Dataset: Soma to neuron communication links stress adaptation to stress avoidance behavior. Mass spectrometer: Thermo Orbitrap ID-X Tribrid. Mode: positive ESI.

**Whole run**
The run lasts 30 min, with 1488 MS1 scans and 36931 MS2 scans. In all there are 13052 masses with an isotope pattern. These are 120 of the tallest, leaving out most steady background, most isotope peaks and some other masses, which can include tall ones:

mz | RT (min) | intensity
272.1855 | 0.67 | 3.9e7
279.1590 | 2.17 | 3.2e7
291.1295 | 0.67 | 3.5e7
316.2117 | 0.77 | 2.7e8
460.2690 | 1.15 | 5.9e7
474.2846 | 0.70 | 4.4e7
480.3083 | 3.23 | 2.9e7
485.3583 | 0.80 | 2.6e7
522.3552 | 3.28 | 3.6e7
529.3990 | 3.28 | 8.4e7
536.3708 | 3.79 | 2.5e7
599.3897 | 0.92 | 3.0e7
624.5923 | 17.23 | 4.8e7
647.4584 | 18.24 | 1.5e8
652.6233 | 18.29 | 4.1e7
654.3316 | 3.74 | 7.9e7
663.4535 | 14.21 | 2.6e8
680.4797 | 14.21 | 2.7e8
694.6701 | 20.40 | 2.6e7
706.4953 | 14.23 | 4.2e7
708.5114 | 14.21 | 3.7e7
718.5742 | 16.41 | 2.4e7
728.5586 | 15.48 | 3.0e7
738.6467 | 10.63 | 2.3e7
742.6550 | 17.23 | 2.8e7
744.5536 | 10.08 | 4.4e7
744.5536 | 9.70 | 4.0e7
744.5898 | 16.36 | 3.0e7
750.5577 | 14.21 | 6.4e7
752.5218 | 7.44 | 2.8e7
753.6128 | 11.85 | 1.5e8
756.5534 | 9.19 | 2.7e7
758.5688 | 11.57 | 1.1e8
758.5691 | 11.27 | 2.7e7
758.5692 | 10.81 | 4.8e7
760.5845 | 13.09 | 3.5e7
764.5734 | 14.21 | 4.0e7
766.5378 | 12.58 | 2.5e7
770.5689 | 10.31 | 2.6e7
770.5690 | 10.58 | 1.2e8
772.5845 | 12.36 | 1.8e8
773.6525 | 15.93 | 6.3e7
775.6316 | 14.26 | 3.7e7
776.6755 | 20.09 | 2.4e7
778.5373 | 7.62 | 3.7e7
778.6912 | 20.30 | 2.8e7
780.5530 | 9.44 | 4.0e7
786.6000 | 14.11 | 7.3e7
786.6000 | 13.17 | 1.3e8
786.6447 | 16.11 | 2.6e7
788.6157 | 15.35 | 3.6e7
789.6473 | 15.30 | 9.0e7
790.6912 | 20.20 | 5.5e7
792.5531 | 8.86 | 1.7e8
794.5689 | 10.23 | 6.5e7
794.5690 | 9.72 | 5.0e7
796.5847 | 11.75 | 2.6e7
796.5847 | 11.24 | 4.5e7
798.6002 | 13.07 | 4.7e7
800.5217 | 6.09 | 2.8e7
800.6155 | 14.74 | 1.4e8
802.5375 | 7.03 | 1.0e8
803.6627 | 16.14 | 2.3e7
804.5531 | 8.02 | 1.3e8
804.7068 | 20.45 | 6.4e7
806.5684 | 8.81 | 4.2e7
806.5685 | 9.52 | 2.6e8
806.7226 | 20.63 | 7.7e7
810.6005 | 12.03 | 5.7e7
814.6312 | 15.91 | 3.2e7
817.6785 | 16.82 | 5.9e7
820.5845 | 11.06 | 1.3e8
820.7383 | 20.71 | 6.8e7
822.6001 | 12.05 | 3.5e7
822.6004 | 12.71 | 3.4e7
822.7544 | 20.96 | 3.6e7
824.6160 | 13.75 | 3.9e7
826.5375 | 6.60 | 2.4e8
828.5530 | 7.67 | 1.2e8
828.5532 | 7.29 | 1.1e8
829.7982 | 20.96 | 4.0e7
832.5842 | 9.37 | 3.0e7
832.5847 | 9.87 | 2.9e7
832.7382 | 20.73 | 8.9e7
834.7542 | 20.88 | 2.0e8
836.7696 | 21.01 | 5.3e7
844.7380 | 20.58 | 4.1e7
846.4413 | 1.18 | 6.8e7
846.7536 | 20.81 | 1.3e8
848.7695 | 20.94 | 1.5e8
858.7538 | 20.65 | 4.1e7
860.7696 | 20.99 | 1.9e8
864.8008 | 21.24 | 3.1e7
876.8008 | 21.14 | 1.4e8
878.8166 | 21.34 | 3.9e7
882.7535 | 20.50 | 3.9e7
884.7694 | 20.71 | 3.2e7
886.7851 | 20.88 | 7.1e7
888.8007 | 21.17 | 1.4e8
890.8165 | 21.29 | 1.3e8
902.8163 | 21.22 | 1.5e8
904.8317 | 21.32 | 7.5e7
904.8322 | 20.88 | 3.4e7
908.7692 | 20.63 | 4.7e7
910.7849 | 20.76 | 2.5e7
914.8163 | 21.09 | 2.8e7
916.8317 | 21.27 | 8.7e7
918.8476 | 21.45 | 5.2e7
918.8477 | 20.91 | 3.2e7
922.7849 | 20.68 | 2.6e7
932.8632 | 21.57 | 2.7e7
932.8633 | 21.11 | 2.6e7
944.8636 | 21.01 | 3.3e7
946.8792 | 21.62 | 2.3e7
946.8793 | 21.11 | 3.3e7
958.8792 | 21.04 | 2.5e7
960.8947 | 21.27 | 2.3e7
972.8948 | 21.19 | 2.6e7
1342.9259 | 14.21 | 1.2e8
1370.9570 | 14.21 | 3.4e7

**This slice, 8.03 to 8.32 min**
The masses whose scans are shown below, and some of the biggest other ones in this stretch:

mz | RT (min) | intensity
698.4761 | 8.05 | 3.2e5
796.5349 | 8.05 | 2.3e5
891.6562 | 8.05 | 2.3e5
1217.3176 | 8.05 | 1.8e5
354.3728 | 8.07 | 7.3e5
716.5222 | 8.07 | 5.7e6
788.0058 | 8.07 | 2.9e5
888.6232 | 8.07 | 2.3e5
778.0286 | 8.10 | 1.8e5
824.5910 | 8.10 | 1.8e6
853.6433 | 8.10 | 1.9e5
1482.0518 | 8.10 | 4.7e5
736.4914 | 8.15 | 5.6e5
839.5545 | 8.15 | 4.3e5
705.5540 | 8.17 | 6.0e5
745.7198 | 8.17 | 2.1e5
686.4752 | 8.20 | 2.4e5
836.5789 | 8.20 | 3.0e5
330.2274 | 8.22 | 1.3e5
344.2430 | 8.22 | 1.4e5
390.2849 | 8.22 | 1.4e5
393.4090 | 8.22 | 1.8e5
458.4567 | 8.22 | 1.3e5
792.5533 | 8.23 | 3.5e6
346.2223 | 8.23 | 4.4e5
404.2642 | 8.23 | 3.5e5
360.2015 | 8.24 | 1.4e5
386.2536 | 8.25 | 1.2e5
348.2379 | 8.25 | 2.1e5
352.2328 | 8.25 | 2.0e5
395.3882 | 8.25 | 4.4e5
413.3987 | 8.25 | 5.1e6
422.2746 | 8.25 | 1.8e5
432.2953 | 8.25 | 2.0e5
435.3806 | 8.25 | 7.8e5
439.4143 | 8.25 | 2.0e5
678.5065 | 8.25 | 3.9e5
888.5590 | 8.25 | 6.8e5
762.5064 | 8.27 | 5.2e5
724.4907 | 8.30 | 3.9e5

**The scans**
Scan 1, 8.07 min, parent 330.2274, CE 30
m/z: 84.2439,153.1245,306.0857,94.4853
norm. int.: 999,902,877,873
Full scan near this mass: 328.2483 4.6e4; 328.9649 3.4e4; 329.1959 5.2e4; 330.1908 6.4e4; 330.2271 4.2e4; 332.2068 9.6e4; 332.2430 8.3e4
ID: Tentative composition C17H32NO5+. A better scan would help confirm this. Much of the strong signal is not assigned to this ion. The spectrum may be mixed.

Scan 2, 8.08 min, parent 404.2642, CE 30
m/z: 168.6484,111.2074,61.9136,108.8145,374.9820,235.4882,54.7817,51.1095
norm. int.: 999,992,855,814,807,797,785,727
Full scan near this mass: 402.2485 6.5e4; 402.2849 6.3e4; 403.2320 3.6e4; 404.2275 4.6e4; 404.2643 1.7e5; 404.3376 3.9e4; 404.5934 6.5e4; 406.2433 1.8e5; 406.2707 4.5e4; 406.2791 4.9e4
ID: Tentative composition C20H38NO7+. This ion alone may not settle the call. Much of the strong signal is not assigned to this ion.

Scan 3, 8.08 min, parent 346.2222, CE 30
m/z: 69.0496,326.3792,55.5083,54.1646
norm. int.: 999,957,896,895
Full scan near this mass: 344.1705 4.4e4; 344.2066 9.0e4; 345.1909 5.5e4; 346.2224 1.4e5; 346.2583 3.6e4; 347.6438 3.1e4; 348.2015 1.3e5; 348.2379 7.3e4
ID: Tentative composition C17H32NO6+. A better scan would help confirm this. Much of the strong signal is not assigned to this ion.

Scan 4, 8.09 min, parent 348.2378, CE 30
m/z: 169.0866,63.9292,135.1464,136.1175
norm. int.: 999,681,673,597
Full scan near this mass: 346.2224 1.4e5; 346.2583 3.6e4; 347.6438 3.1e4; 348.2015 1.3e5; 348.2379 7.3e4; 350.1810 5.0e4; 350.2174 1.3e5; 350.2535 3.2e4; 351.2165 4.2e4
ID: Tentative composition C17H34NO6+. This ion alone may not settle the call. Much of the strong signal is not assigned to this ion. The spectrum may be mixed.

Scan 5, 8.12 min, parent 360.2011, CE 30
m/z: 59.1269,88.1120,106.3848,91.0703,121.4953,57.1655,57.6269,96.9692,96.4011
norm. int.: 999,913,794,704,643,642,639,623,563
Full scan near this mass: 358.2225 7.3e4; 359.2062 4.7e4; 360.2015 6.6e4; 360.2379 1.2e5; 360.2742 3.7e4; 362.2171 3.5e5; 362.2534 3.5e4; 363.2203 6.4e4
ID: Tentative composition C17H30NO7+. A better scan would help confirm this. Much of the strong signal is not assigned to this ion. The spectrum may be mixed.

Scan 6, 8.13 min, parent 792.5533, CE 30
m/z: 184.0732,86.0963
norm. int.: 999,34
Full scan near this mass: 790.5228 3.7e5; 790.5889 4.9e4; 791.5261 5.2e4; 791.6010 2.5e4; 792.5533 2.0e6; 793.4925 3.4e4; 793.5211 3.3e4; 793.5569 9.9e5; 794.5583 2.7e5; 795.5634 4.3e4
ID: Tentative composition C45H79NO8P+.
Fragment ions:
  184.0732 C5H15NO4P+

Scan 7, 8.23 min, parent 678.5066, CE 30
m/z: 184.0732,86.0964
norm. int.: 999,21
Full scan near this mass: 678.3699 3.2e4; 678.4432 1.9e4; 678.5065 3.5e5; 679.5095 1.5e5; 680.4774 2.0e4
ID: Probably PC 28:0, C36H72NO8P, as [M+H]+. Estimated probability 0.73.
Fragment ions:
  184.0732 C5H15NO4P+

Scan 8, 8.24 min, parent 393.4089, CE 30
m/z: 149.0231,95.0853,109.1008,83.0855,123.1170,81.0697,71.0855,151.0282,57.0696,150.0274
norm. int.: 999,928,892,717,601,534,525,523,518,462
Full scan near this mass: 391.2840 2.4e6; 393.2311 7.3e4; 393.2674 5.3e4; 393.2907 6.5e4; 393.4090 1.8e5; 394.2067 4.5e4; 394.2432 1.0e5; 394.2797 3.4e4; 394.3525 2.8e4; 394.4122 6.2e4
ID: Tentative composition C27H53O+. A better scan would help confirm this. Estimated probability 0.69. The spectrum may be mixed.
Fragment ions:
  123.1170 C9H15+
  109.1008 C8H13+
  95.0853 C7H11+
  83.0855 C6H11+
  81.0697 C6H9+
  71.0855 C5H11+
  57.0696 C4H9+

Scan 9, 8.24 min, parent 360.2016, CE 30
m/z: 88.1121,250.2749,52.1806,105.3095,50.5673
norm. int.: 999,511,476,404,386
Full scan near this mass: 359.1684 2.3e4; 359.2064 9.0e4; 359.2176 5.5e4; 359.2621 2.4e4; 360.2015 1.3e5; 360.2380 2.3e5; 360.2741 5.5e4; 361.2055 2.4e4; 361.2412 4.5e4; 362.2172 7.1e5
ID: Tentative composition C17H30NO7+. A better scan would help confirm this. Much of the strong signal is not assigned to this ion. The spectrum may be mixed.

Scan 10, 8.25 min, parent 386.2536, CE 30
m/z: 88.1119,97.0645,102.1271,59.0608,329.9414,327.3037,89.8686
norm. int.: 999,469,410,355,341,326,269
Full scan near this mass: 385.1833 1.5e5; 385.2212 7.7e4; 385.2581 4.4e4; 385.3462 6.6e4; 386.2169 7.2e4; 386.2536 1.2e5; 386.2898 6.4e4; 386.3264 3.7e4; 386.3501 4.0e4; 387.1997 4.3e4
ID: Tentative composition C20H36NO6+. A better scan would help confirm this. Estimated probability 0.79. The spectrum may be mixed.
Fragment ions:
  102.1271 C6H16N+
  97.0645 C6H9O+
  88.1119 C5H14N+

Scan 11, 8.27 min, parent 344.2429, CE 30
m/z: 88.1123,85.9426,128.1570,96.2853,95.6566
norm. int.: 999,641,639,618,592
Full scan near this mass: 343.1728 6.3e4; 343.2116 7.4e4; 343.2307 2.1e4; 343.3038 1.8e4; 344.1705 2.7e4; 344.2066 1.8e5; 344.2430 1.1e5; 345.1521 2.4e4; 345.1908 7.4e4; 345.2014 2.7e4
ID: Tentative composition C18H34NO5+. Much of the strong signal is not assigned to this ion. The spectrum may be mixed.

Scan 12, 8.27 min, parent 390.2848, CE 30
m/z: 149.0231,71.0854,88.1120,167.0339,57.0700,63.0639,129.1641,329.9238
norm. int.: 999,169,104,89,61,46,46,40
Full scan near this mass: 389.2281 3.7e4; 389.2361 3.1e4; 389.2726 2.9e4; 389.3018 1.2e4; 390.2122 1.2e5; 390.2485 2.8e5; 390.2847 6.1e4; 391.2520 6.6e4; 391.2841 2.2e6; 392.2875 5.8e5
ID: Tentative composition C20H40NO6+. This ion alone may not settle the call. Estimated probability 0.68. The spectrum may be mixed.
Fragment ions:
  167.0339 C8H7O4+
  149.0231 C8H5O3+
  129.1641 C9H21+
  88.1120 C5H14N+
  71.0854 C5H11+
  57.0700 C4H9+

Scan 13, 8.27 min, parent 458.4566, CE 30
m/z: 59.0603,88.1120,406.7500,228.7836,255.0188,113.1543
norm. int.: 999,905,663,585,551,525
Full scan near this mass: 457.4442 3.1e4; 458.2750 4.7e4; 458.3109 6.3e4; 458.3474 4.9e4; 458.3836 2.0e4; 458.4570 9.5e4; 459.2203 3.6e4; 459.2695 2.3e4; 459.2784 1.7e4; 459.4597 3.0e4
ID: Tentative composition C28H60NO3+. A better scan would help confirm this. Much of the strong signal is not assigned to this ion. The spectrum may be mixed.

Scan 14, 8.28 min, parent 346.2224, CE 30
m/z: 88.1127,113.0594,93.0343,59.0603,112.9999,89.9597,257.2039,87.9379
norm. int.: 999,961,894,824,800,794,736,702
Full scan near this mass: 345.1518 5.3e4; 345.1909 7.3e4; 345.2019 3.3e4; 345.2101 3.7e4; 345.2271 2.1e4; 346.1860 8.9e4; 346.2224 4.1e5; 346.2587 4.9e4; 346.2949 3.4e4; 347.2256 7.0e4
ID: Ion formula C17H32NO6+; adduct and structure open. A better scan would help confirm this. Much of the strong signal is not assigned to this ion.

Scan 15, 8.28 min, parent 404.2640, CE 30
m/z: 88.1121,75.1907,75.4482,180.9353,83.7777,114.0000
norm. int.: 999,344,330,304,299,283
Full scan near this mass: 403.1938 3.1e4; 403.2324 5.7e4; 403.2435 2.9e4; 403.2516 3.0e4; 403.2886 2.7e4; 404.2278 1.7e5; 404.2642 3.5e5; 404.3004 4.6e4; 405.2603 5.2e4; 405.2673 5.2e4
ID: Tentative composition C20H38NO7+. This ion alone may not settle the call. Much of the strong signal is not assigned to this ion.

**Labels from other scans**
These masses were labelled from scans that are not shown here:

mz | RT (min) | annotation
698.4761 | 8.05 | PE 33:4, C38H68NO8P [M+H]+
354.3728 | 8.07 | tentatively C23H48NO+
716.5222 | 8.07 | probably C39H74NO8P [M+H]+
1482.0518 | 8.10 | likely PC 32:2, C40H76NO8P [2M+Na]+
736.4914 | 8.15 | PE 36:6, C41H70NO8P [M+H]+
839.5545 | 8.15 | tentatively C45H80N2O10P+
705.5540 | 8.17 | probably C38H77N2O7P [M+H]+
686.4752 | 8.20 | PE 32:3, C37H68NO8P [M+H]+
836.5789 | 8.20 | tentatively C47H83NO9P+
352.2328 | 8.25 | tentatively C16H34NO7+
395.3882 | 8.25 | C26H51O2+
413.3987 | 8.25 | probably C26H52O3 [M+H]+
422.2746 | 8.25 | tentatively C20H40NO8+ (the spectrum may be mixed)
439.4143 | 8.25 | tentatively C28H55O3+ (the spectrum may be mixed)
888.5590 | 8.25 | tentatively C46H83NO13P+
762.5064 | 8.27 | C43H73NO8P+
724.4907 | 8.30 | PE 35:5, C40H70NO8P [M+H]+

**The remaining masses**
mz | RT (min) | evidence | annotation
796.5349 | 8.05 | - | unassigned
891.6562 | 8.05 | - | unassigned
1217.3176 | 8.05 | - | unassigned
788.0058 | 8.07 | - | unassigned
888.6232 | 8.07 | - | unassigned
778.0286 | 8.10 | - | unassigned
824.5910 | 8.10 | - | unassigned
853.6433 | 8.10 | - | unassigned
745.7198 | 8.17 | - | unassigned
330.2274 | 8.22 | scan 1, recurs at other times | tentatively C17H32NO5+ (the spectrum may be mixed) (perhaps background, or a peak's tail)
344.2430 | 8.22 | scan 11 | tentatively C18H34NO5+ (the spectrum may be mixed)
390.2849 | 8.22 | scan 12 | tentatively C20H40NO6+ (the spectrum may be mixed)
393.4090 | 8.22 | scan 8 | tentatively C27H53O+ (the spectrum may be mixed)
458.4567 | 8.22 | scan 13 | tentatively C28H60NO3+ (the spectrum may be mixed)
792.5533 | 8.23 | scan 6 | tentatively C45H79NO8P+
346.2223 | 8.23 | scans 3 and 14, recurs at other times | tentatively C17H32NO6+ (the spectrum may be mixed) (perhaps background, or a peak's tail)
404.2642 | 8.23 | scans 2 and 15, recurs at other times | tentatively C20H38NO7+ (the spectrum may be mixed) (perhaps background, or a peak's tail)
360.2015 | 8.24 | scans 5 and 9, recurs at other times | tentatively C17H30NO7+ (the spectrum may be mixed) (perhaps background, or a peak's tail)
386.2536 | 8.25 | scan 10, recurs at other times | tentatively C20H36NO6+ (the spectrum may be mixed) (perhaps background, or a peak's tail)
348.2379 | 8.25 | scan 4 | tentatively C17H34NO6+ (the spectrum may be mixed)
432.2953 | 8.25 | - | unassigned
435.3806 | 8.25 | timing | probably [M+Na]+ of the molecule that gives 413.3987 (C26H52O3)
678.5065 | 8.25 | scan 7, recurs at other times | likely PC 28:0, C36H72NO8P [M+H]+ (perhaps background, or a peak's tail)

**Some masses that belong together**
- At 8.25 min, 2 masses probably come from one molecule, C26H52O3: 413.3987 [M+H]+ and 435.3806 [M+Na]+.